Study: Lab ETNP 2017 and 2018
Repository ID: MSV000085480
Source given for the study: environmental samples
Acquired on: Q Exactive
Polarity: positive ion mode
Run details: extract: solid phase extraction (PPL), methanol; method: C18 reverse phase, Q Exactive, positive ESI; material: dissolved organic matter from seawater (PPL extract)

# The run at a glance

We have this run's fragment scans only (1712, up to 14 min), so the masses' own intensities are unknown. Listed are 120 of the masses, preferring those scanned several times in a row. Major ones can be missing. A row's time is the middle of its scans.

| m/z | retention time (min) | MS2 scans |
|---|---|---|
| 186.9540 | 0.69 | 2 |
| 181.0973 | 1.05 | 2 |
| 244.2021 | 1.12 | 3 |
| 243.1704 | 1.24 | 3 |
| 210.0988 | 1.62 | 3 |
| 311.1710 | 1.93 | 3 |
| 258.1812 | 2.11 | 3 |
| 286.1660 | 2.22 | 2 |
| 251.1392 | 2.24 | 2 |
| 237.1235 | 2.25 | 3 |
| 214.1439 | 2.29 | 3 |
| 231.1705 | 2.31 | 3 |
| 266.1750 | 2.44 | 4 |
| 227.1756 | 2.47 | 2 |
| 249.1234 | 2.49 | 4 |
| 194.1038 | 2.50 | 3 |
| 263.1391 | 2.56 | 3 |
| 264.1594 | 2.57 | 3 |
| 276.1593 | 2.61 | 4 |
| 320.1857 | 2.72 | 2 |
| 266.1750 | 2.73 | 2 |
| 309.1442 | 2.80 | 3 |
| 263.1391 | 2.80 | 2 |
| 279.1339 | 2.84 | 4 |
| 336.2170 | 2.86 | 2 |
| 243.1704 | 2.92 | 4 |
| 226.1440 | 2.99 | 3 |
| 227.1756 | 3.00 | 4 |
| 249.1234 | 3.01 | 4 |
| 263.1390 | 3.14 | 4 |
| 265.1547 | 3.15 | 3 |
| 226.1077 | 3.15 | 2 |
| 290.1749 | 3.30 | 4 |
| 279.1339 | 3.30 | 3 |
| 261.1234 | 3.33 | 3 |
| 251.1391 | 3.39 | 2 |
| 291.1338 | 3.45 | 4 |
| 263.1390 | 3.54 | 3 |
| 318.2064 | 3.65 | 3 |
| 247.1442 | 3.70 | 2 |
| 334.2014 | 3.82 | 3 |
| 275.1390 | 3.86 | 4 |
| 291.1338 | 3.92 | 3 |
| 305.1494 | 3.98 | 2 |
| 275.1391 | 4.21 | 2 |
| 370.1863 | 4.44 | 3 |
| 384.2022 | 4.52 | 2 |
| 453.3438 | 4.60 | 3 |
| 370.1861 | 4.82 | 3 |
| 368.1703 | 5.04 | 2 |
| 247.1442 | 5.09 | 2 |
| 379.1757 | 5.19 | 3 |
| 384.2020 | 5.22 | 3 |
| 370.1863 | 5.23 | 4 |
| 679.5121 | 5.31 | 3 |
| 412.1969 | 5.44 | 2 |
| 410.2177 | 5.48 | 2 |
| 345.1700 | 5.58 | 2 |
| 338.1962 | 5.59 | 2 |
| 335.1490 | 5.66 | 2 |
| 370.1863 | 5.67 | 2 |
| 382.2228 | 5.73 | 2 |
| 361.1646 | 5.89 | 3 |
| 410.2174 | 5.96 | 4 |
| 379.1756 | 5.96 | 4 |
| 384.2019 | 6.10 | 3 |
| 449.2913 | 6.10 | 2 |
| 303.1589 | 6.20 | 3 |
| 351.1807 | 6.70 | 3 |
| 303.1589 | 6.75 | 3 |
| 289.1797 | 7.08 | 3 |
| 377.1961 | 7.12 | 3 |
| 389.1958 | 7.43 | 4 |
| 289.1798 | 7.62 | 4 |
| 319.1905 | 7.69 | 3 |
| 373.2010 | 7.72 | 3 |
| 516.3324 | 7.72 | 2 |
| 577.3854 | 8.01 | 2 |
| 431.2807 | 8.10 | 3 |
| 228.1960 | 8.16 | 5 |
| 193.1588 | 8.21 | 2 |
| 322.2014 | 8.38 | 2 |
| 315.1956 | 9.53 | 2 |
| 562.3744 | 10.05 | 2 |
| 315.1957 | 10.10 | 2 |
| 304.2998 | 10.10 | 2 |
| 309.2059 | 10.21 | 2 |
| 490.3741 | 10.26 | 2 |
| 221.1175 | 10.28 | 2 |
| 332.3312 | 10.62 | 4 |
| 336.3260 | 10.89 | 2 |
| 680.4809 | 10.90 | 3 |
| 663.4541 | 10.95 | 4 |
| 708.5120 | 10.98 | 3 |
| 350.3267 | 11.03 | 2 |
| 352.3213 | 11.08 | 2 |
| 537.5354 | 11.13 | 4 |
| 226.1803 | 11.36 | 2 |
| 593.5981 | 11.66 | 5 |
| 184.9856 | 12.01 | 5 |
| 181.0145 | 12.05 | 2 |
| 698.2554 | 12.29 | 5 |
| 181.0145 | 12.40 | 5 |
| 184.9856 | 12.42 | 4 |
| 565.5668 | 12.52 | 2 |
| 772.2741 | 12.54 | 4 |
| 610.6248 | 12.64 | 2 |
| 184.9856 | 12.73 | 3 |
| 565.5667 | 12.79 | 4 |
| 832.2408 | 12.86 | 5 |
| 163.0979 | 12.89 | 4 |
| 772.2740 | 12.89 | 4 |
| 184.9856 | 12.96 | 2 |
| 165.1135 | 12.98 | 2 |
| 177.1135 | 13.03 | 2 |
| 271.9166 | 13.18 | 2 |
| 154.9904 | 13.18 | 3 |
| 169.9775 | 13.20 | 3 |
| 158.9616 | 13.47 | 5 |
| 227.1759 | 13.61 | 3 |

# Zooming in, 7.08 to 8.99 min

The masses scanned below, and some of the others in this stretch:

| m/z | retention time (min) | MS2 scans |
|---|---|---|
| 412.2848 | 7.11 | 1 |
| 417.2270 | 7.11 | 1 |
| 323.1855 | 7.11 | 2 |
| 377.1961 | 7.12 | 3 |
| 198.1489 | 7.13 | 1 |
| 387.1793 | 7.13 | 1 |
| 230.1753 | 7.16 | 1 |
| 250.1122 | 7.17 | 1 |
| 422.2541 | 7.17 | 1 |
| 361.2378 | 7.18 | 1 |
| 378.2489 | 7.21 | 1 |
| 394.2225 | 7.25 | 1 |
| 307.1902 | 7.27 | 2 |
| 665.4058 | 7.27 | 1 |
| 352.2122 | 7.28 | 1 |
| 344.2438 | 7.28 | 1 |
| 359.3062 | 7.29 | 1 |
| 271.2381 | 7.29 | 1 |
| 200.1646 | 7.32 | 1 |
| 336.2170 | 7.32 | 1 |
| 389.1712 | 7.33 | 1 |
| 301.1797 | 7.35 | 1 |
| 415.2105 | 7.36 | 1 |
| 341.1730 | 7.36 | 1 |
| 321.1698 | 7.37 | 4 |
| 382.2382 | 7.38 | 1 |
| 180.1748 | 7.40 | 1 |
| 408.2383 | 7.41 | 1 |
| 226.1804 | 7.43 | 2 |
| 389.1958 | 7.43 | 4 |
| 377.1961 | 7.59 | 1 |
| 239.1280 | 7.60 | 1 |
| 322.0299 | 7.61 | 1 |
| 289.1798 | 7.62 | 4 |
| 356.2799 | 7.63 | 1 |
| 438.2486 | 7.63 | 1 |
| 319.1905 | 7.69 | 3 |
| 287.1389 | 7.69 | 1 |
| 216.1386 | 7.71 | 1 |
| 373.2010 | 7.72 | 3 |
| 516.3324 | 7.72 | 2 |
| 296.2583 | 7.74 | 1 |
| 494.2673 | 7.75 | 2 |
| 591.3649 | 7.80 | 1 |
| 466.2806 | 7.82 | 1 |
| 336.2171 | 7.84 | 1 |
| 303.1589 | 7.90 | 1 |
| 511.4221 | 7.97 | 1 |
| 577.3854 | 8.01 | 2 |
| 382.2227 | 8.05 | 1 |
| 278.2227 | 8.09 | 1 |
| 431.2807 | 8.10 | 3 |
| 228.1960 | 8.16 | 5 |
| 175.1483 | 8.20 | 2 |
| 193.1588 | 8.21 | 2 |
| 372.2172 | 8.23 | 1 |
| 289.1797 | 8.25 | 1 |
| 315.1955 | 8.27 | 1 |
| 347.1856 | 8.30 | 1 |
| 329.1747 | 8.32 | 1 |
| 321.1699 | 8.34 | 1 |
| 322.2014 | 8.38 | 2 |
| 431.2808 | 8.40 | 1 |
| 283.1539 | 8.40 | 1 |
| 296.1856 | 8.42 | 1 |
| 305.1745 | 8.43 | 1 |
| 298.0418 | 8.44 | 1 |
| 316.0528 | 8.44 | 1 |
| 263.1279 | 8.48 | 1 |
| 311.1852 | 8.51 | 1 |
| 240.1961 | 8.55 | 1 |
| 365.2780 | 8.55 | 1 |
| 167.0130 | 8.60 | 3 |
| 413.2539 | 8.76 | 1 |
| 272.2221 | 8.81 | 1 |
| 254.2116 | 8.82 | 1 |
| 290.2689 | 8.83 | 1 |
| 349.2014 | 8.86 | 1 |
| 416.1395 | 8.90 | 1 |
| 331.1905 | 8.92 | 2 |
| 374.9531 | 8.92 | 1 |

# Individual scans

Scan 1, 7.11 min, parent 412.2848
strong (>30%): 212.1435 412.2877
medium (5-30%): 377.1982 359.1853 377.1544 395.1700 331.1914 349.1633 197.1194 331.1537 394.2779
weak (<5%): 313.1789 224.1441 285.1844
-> Ion formula probably C26H38NO3+. Estimated probability 0.62.
Assigned peaks: 197.1194 = C14H15N+• | 212.1435 = C15H18N+ | 224.1441 = C16H18N+ | 285.1844 = C19H25O2+ | 313.1789 = C20H25O3+ loss of C6H13N | 412.2877 = C26H38NO3+ (precursor)

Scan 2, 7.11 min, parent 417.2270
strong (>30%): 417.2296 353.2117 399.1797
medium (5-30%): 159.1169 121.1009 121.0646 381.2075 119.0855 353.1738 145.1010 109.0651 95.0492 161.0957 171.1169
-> Likely formula C24H32O6 ([M+H]+, ion C24H33O6+). Estimated probability 0.74.
Assigned peaks: 95.0492 = C6H7O+ | 109.0651 = C7H9O+ | 119.0855 = C9H11+ | 121.0646 = C8H9O+ | 121.1009 = C9H13+ | 145.1010 = C11H13+ | 159.1169 = C12H15+ | 161.0957 = C11H13O+ | 171.1169 = C13H15+ | 353.1738 = C22H25O4+ | 353.2117 = C23H29O3+ loss of CH2O2 + H2O | 381.2075 = C24H29O4+ loss of 2 H2O | 417.2296 = C24H33O6+ (precursor)

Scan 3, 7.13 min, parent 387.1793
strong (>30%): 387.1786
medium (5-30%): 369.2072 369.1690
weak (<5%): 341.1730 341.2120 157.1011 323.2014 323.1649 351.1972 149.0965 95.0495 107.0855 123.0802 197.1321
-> Mass differences fit H2O to 369.1690, CH2O2 to 341.1730. By mass alone: 157.1011 C12H13+, 149.0965 C10H13O+, 123.0802 C8H11O+, 107.0855 C8H11+, 95.0495 C6H7O+. No confident formula. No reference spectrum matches.

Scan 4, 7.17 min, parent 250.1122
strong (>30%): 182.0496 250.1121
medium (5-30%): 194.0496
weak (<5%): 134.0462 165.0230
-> [M+H]+ of C11H15N5S; best candidate, uncertain: N-(3-methylbut-2-enyl)-2-methylsulfanyl-7H-purin-6-amine, CSc1nc(NCC=C(C)C)c2[nH]cnc2n1. Estimated probability 0.61.
Assigned peaks: 134.0462 = C5H4N5+ | 182.0496 = C6H8N5S+ loss of C5H8 | 194.0496 = C7H8N5S+ loss of C4H8 | 250.1121 = C11H16N5S+ (precursor)
Possible structures for C11H15N5S [M+H]+ (probability): N-(3-methylbut-2-enyl)-2-methylsulfanyl-7H-purin-6-amine, CSc1nc(NCC=C(C)C)c2[nH]cnc2n1 61% | not listed 39%

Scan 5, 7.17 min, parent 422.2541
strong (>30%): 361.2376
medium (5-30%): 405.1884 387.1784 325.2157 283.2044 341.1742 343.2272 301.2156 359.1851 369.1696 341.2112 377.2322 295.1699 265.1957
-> Likely formula C23H32O6 ([M+NH4]+, ion C23H36NO6+). Estimated probability 0.83.
Assigned peaks: 265.1957 = C20H25+ | 295.1699 = C20H23O2+ | 301.2156 = C20H29O2+ | 325.2157 = C22H29O2+ | 341.1742 = C21H25O4+ | 341.2112 = C22H29O3+ | 343.2272 = C22H31O3+ loss of CH5NO3 | 359.1851 = C21H27O5+ | 361.2376 = C22H33O4+ loss of CH3NO2 | 377.2322 = C22H33O5+ loss of CH3NO

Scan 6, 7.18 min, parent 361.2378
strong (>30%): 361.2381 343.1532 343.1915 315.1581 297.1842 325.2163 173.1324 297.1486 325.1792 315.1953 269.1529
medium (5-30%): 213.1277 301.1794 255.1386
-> Composition C22H33O4+; not identified further. Estimated probability 0.98.
Assigned peaks: 173.1324 = C13H17+ | 213.1277 = C15H17O+ | 297.1842 = C20H25O2+ | 301.1794 = C19H25O3+ loss of C3H8O | 315.1953 = C20H27O3+ loss of C2H6O | 325.2163 = C22H29O2+ loss of 2 H2O | 361.2381 = C22H33O4+ (precursor)

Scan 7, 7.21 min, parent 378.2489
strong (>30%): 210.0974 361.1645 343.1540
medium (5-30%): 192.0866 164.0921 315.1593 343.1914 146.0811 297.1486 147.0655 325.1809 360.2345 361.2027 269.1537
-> Likely formula C18H35NO7 ([M+H]+, ion C18H36NO7+).

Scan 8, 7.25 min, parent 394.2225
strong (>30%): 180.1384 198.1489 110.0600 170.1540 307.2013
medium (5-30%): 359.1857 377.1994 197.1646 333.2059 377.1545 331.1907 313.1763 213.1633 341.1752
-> Ion formula probably C21H32NO6+. Estimated probability 0.84.
Assigned peaks: 170.1540 = C10H20NO+ | 180.1384 = C11H18NO+ | 198.1489 = C11H20NO2+ | 213.1633 = C16H21+ | 331.1907 = C20H27O4+ loss of CH5NO2 | 333.2059 = C20H29O4+ loss of CH3NO2 | 341.1752 = C21H25O4+ loss of 2 H2O + NH3 | 359.1857 = C21H27O5+ loss of H2O + NH3

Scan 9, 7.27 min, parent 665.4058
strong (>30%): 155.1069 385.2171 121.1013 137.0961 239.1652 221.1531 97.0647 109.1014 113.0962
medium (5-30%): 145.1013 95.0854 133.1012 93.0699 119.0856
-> Ion formula probably C40H57O8+. Estimated probability 0.64.
Assigned peaks: 93.0699 = C7H9+ | 95.0854 = C7H11+ | 97.0647 = C6H9O+ | 109.1014 = C8H13+ | 113.0962 = C7H13O+ | 119.0856 = C9H11+ | 121.1013 = C9H13+ | 133.1012 = C10H13+ | 137.0961 = C9H13O+ | 145.1013 = C11H13+ | 155.1069 = C9H15O2+ | 221.1531 = C14H21O2+ | 239.1652 = C14H23O3+ | 385.2171 = C27H29O2+

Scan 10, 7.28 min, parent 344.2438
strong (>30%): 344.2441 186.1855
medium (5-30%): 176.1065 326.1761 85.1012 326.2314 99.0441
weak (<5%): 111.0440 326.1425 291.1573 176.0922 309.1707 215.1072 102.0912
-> Ion formula probably C18H34NO5+. Estimated probability 0.79.
Assigned peaks: 85.1012 = C6H13+ | 99.0441 = C5H7O2+ | 102.0912 = C5H12NO+ | 111.0440 = C6H7O2+ | 176.0922 = C7H14NO4+ | 176.1065 = C11H14NO+ | 186.1855 = C11H24NO+ | 344.2441 = C18H34NO5+ (precursor)

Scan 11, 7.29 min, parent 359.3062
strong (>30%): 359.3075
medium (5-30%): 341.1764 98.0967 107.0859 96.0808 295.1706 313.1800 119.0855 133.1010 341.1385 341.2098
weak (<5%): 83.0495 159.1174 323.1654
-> By mass alone: 159.1174 C12H15+, 133.1010 C10H13+, 119.0855 C9H11+, 107.0859 C8H11+, 98.0967 C6H12N+, 96.0808 C6H10N+, 83.0495 C5H7O+. No confident formula. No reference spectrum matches.

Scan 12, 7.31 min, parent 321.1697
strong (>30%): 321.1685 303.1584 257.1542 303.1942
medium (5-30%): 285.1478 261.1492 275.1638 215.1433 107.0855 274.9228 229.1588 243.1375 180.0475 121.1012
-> Likely formula C18H24O5 ([M+H]+, ion C18H25O5+). Estimated probability 0.88.
Assigned peaks: 107.0855 = C8H11+ | 121.1012 = C9H13+ | 215.1433 = C15H19O+ | 229.1588 = C16H21O+ loss of C2H4O4 | 243.1375 = C16H19O2+ loss of C2H6O3 | 257.1542 = C17H21O2+ loss of CH2O2 + H2O | 261.1492 = C16H21O3+ loss of C2H4O2 | 275.1638 = C17H23O3+ loss of CH2O2 | 285.1478 = C18H21O3+ loss of 2 H2O | 303.1584 = C18H23O4+ loss of H2O | 321.1685 = C18H25O5+ (precursor)

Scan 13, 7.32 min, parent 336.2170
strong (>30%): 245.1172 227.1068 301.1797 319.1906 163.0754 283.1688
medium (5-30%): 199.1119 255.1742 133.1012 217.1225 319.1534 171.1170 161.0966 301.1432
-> Likely formula C19H26O4 ([M+NH4]+, ion C19H30NO4+). Estimated probability 0.98.
Assigned peaks: 133.1012 = C10H13+ | 161.0966 = C11H13O+ | 163.0754 = C10H11O2+ | 171.1170 = C13H15+ | 217.1225 = C14H17O2+ | 255.1742 = C18H23O+ | 283.1688 = C19H23O2+ loss of 2 H2O + NH3 | 301.1797 = C19H25O3+ loss of H2O + NH3 | 319.1906 = C19H27O4+ loss of NH3

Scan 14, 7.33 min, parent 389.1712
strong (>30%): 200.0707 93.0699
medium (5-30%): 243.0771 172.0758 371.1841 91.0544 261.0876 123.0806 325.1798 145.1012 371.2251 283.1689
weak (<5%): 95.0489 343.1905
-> Formula candidates: C20H25N2O6+ 0.55. Top candidate: [M+H]+ of C20H24N2O6. Assuming C20H25N2O6+: assigned ions: 283.1689 C19H23O2+, 261.0876 C13H13N2O4+, 243.0771 C13H11N2O3+, 200.0707 C12H10NO2+, 172.0758 C11H10NO+, 145.1012 C11H13+, 123.0806 C8H11O+, 95.0489 C6H7O+, 93.0699 C7H9+, 91.0544 C7H7+. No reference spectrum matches.

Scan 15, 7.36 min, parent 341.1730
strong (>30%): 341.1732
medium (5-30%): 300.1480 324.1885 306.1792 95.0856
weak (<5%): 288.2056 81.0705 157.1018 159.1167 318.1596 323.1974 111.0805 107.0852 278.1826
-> Comes out with scan 13, and the two masses fit one molecule, C19H26O4, as [M+NH4]+ there and [M+Na]+ here. From this scan alone: By mass alone: 159.1167 C12H15+, 157.1018 C12H13+, 111.0805 C7H11O+, 107.0852 C8H11+, 95.0856 C7H11+. No confident formula. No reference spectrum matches.

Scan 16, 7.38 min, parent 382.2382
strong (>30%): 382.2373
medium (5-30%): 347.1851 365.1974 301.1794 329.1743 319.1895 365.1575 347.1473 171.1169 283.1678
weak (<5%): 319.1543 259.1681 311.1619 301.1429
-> By mass alone: 171.1169 C13H15+. No confident formula. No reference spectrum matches.

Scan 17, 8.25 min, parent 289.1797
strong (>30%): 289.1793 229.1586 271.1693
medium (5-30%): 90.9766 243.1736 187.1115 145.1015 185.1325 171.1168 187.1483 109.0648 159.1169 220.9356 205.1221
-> Composition C18H25O3+; not identified further. Estimated probability 1.00.
Assigned peaks: 109.0648 = C7H9O+ | 145.1015 = C11H13+ | 159.1169 = C12H15+ | 171.1168 = C13H15+ | 185.1325 = C14H17+ | 187.1115 = C13H15O+ | 187.1483 = C14H19+ | 205.1221 = C13H17O2+ loss of C5H8O | 229.1586 = C16H21O+ loss of C2H4O2 | 243.1736 = C17H23O+ loss of CH2O2 | 271.1693 = C18H23O2+ loss of H2O | 289.1793 = C18H25O3+ (precursor)

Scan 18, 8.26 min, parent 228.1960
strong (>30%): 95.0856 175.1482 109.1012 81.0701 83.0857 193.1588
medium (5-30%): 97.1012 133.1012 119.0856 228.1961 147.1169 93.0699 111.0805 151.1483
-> Composition C13H26NO2+; not identified further. Estimated probability 1.00. Class: Fatty Acyls.
Assigned peaks: 81.0701 = C6H9+ | 83.0857 = C6H11+ | 93.0699 = C7H9+ | 95.0856 = C7H11+ | 97.1012 = C7H13+ | 109.1012 = C8H13+ | 111.0805 = C7H11O+ | 119.0856 = C9H11+ | 133.1012 = C10H13+ | 147.1169 = C11H15+ | 151.1483 = C11H19+ loss of C2H7NO2 | 175.1482 = C13H19+ loss of 2 H2O + NH3 | 193.1588 = C13H21O+ loss of H2O + NH3 | 228.1961 = C13H26NO2+ (precursor)

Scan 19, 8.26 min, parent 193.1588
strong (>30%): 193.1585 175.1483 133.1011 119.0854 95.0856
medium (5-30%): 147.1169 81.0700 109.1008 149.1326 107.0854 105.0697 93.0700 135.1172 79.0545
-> Composition C13H21O+; not identified further. May be an in-source fragment. Estimated probability 1.00.
Assigned peaks: 79.0545 = C6H7+ | 81.0700 = C6H9+ | 93.0700 = C7H9+ | 95.0856 = C7H11+ loss of C6H10O | 105.0697 = C8H9+ loss of C5H12O | 107.0854 = C8H11+ loss of C5H10O | 109.1008 = C8H13+ loss of C5H8O | 119.0854 = C9H11+ loss of C4H10O | 133.1011 = C10H13+ loss of C3H8O | 135.1172 = C10H15+ loss of C3H6O | 147.1169 = C11H15+ loss of C2H6O | 149.1326 = C11H17+ loss of C2H4O | 175.1483 = C13H19+ loss of H2O | 193.1585 = C13H21O+ (precursor)

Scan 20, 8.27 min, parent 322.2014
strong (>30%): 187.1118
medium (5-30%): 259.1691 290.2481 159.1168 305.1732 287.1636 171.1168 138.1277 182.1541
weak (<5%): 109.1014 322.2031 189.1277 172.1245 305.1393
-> Composition C18H28NO4+; not identified further. Estimated probability 1.00.
Assigned peaks: 109.1014 = C8H13+ | 159.1168 = C12H15+ | 171.1168 = C13H15+ | 182.1541 = C11H20NO+ | 187.1118 = C13H15O+ | 189.1277 = C13H17O+ | 259.1691 = C17H23O2+ loss of CH5NO2 | 287.1636 = C18H23O3+ loss of H2O + NH3 | 322.2031 = C18H28NO4+ (precursor)

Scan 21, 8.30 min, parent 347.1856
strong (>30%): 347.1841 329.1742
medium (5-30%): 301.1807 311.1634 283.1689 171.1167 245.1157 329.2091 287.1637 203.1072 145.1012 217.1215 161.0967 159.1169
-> Composition C20H27O5+; not identified further. Estimated probability 0.99.
Assigned peaks: 145.1012 = C11H13+ | 159.1169 = C12H15+ | 161.0967 = C11H13O+ | 171.1167 = C13H15+ | 203.1072 = C13H15O2+ | 217.1215 = C14H17O2+ | 283.1689 = C19H23O2+ loss of CH2O2 + H2O | 287.1637 = C18H23O3+ loss of C2H4O2 | 301.1807 = C19H25O3+ loss of CH2O2 | 311.1634 = C20H23O3+ loss of 2 H2O | 329.1742 = C20H25O4+ loss of H2O | 347.1841 = C20H27O5+ (precursor)

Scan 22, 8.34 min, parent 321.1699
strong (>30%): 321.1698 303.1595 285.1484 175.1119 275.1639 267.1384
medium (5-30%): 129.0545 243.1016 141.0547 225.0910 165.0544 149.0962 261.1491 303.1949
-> Likely formula C18H24O5 ([M+H]+, ion C18H25O5+). Estimated probability 0.71.
Assigned peaks: 129.0545 = C6H9O3+ | 141.0547 = C7H9O3+ | 149.0962 = C10H13O+ | 165.0544 = C9H9O3+ | 175.1119 = C12H15O+ | 225.0910 = C15H13O2+ | 243.1016 = C15H15O3+ | 261.1491 = C16H21O3+ loss of C2H4O2 | 267.1384 = C18H19O2+ loss of 3 H2O | 275.1639 = C17H23O3+ loss of CH2O2 | 285.1484 = C18H21O3+ loss of 2 H2O | 303.1595 = C18H23O4+ loss of H2O | 321.1698 = C18H25O5+ (precursor)
Possible structures for C18H24O5 [M+H]+ (probability): Tricycloalternarene a, CC(CCC(=O)O)C1=CCC2(C)OC3=C(CC12)C(=O)C(O)CC3 6% | Tricycloalternarene L, CC(CCC(=O)O)C1=CCC2(C)OC3=C(CC12)C(=O)CCC3O 4% | not listed 90%

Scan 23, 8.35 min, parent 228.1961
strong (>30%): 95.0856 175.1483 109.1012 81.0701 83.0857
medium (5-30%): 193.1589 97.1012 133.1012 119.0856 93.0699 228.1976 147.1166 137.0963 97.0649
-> Composition C13H26NO2+; not identified further. Estimated probability 1.00.
Assigned peaks: 81.0701 = C6H9+ | 83.0857 = C6H11+ | 93.0699 = C7H9+ | 95.0856 = C7H11+ | 97.0649 = C6H9O+ | 97.1012 = C7H13+ | 109.1012 = C8H13+ | 119.0856 = C9H11+ | 133.1012 = C10H13+ | 147.1166 = C11H15+ | 175.1483 = C13H19+ loss of 2 H2O + NH3 | 193.1589 = C13H21O+ loss of H2O + NH3 | 228.1976 = C13H26NO2+ (precursor)

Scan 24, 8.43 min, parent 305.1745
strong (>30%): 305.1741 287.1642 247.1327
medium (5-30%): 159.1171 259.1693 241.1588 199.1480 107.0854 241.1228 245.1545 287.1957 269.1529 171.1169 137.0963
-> Composition C18H25O4+; not identified further. Estimated probability 1.00.
Assigned peaks: 107.0854 = C8H11+ | 137.0963 = C9H13O+ | 159.1171 = C12H15+ | 171.1169 = C13H15+ | 199.1480 = C15H19+ | 241.1228 = C16H17O2+ | 241.1588 = C17H21O+ loss of CH2O2 + H2O | 245.1545 = C16H21O2+ loss of C2H4O2 | 247.1327 = C15H19O3+ loss of C3H6O | 259.1693 = C17H23O2+ loss of CH2O2 | 269.1529 = C18H21O2+ loss of 2 H2O | 287.1642 = C18H23O3+ loss of H2O | 305.1741 = C18H25O4+ (precursor)

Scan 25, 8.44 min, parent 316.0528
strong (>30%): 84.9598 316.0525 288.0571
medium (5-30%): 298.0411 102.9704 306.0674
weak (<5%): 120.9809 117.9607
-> Mass differences fit H2O to 298.0411, CO to 288.0571. No confident formula. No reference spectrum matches.

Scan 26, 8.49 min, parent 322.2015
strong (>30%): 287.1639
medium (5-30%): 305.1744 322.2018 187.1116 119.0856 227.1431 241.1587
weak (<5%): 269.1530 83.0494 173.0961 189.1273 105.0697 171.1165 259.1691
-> Likely formula C18H24O4 ([M+NH4]+, ion C18H28NO4+). Estimated probability 0.99.
Assigned peaks: 83.0494 = C5H7O+ | 119.0856 = C9H11+ | 187.1116 = C13H15O+ | 227.1431 = C16H19O+ | 241.1587 = C17H21O+ | 269.1530 = C18H21O2+ loss of 2 H2O + NH3 | 287.1639 = C18H23O3+ loss of H2O + NH3 | 305.1744 = C18H25O4+ loss of NH3 | 322.2018 = C18H28NO4+ (precursor)
Possible structures for C18H24O4 [M+NH4]+ (probability): CC1=CC(=O)C(C)(CCC(=O)O)C2C3CC4CC12CC4(C)O3 14% | CC(C=CC1(O)C(C)=C(C2CC2)C(=O)CC1(C)C)=CC(=O)O 13% | C=CCC1=C(C)C(O)(C=CC(C)=CC(=O)O)C(C)(C)CC1=O 6% | CC12CCC34CC3(CC(=O)O)C(=O)CCC4C1(C)CCC2=O 6% | not listed 61%

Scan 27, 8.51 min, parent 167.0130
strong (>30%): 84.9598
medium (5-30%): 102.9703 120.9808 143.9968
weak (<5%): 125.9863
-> Reads as inorganic or metal-containing ion. Estimated probability 0.80.

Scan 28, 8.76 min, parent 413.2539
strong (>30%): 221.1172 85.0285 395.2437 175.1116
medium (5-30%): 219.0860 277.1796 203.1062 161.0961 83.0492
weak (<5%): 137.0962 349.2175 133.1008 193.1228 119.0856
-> Likely formula C22H36O7 ([M+H]+, ion C22H37O7+). Estimated probability 0.79.
Assigned peaks: 83.0492 = C5H7O+ | 85.0285 = C4H5O2+ | 137.0962 = C9H13O+ | 161.0961 = C11H13O+ | 175.1116 = C12H15O+ | 203.1062 = C13H15O2+ | 219.0860 = C9H15O6+ | 221.1172 = C13H17O3+ | 277.1796 = C17H25O3+ | 395.2437 = C22H35O6+ loss of H2O

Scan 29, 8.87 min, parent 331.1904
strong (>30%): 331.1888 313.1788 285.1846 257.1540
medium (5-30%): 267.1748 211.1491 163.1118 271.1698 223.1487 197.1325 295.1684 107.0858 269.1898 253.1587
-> Composition C20H27O4+; not identified further. Estimated probability 1.00.
Assigned peaks: 107.0858 = C8H11+ | 163.1118 = C11H15O+ | 197.1325 = C15H17+ | 211.1491 = C16H19+ | 223.1487 = C17H19+ | 253.1587 = C18H21O+ loss of C2H6O3 | 257.1540 = C17H21O2+ loss of C3H6O2 | 267.1748 = C19H23O+ loss of CH2O2 + H2O | 269.1898 = C19H25O+ loss of CH2O3 | 271.1698 = C18H23O2+ loss of C2H4O2 | 285.1846 = C19H25O2+ loss of CH2O2 | 295.1684 = C20H23O2+ loss of 2 H2O | 313.1788 = C20H25O3+ loss of H2O | 331.1888 = C20H27O4+ (precursor)

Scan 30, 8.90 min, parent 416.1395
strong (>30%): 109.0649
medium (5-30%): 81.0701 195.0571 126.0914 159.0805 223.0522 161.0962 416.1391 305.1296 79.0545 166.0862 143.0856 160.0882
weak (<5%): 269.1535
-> Ion formula probably C20H28Cl2NO4+. Estimated probability 0.62.
Assigned peaks: 79.0545 = C6H7+ | 81.0701 = C6H9+ | 109.0649 = C7H9O+ | 126.0914 = C7H12NO+ | 143.0856 = C11H11+ | 159.0805 = C11H11O+ | 160.0882 = C8H15ClN+ | 161.0962 = C11H13O+ | 166.0862 = C9H12NO2+ | 195.0571 = C11H12ClO+ | 223.0522 = C12H12ClO2+ | 269.1535 = C18H21O2+ | 305.1296 = C18H22ClO2+ | 416.1391 = C20H28Cl2NO4+ (precursor)

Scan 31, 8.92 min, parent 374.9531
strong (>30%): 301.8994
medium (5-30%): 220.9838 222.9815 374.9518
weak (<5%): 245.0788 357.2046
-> Formula candidates: C16H9BrClN2O2+ 0.87. Top candidate: [M+H]+ of C16H8BrClN2O2. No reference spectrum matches.

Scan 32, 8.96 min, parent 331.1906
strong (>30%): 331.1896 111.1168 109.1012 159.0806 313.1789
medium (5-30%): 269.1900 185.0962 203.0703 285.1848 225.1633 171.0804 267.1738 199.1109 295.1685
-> Composition C20H27O4+; not identified further. Estimated probability 1.00.
Assigned peaks: 109.1012 = C8H13+ | 111.1168 = C8H15+ | 159.0806 = C11H11O+ | 171.0804 = C12H11O+ | 185.0962 = C13H13O+ | 199.1109 = C14H15O+ | 203.0703 = C12H11O3+ | 225.1633 = C17H21+ | 267.1738 = C19H23O+ loss of CH2O2 + H2O | 269.1900 = C19H25O+ loss of CH2O3 | 285.1848 = C19H25O2+ loss of CH2O2 | 295.1685 = C20H23O2+ loss of 2 H2O | 313.1789 = C20H25O3+ loss of H2O | 331.1896 = C20H27O4+ (precursor)

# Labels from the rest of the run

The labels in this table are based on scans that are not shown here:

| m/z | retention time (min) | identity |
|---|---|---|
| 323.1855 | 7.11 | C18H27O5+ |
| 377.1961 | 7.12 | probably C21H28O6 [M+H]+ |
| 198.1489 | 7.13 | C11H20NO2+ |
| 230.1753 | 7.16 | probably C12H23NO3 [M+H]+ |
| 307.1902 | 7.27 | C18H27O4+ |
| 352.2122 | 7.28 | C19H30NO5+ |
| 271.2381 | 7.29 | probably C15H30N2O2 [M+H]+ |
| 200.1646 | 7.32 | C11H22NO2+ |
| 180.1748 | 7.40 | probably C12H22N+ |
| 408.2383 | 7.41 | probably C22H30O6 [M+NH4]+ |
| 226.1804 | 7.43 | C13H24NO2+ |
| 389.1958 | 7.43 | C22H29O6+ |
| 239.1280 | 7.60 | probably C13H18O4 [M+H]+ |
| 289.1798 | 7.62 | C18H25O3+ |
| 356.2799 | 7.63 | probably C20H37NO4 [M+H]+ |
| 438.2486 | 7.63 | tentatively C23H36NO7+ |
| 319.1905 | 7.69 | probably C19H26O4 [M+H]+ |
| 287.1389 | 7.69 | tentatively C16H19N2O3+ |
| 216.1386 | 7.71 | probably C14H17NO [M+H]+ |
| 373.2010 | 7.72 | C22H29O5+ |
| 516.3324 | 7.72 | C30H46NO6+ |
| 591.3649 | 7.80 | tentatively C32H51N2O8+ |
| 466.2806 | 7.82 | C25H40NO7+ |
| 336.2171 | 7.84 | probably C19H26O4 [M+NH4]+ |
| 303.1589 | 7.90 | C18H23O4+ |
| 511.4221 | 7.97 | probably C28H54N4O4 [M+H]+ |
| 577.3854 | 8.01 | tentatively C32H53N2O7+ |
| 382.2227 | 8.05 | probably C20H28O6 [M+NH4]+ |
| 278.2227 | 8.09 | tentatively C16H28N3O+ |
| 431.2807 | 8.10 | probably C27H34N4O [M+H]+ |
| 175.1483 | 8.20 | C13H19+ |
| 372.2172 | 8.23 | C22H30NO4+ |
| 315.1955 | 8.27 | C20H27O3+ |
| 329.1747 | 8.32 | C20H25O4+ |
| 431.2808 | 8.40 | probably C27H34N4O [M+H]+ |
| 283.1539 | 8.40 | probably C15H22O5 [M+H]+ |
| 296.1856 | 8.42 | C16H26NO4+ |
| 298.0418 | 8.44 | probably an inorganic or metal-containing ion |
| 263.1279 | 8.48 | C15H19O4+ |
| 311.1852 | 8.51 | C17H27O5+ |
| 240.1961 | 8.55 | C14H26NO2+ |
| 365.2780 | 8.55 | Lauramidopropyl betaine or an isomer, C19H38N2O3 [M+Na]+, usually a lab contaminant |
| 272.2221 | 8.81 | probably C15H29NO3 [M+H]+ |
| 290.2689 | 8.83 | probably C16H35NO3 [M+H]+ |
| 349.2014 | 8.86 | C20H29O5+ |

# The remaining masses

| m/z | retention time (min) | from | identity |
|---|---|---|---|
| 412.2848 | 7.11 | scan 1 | tentatively C26H38NO3+ |
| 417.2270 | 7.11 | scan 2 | probably C24H32O6 [M+H]+ |
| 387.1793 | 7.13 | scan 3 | unassigned |
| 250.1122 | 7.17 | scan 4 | tentatively N-(3-methylbut-2-enyl)-2-methylsulfanyl-7H-purin-6-amine, C11H15N5S [M+H]+ |
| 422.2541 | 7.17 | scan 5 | probably C23H32O6 [M+NH4]+ |
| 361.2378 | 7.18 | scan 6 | C22H33O4+ |
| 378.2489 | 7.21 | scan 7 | probably C18H35NO7 [M+H]+ |
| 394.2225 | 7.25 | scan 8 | tentatively C21H32NO6+ |
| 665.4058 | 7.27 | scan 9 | tentatively C40H57O8+ |
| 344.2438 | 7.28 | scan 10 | tentatively C18H34NO5+ |
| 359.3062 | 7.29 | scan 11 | unassigned |
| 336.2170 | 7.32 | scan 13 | probably C19H26O4 [M+NH4]+ |
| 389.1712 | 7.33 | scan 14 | unassigned |
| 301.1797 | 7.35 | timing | probably [M+H-H2O]+ of the molecule that gives 336.2170 (C19H26O4) |
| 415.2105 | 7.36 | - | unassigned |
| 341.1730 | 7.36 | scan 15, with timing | probably [M+Na]+ of the molecule that gives 336.2170 (C19H26O4) |
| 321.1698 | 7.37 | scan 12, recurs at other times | probably C18H24O5 [M+H]+ (perhaps background, or a peak's tail) |
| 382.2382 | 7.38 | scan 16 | unassigned |
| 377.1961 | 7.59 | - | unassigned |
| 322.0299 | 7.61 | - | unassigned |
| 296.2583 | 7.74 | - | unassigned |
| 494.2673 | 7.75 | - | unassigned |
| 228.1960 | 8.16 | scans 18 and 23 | C13H26NO2+ |
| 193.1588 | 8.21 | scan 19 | C13H21O+ |
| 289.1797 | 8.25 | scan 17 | C18H25O3+ |
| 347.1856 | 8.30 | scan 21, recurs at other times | C20H27O5+ (perhaps background, or a peak's tail) |
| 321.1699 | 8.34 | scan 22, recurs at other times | probably C18H24O5 [M+H]+ (perhaps background, or a peak's tail) |
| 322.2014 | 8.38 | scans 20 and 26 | probably C18H24O4 [M+NH4]+ |
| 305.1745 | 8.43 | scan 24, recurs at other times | C18H25O4+ (perhaps background, or a peak's tail) |
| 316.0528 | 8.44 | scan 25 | unassigned |
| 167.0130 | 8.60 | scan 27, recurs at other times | probably an inorganic or metal-containing ion (perhaps background, or a peak's tail) |
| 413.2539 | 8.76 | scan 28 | probably C22H36O7 [M+H]+ |
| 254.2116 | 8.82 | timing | probably [M+H-H2O]+ of the molecule that gives 272.2221 (C15H29NO3) |
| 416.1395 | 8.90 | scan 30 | tentatively C20H28Cl2NO4+ |
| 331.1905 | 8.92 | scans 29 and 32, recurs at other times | C20H27O4+ (perhaps background, or a peak's tail) |
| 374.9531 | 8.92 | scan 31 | unassigned |

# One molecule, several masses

- At 7.32 min, 3 masses probably come from one molecule, C19H26O4: 336.2170 [M+NH4]+, 341.1730 [M+Na]+ and 301.1797 [M+H-H2O]+.
- At 8.81 min, 2 masses probably come from one molecule, C15H29NO3: 272.2221 [M+H]+ and 254.2116 [M+H-H2O]+.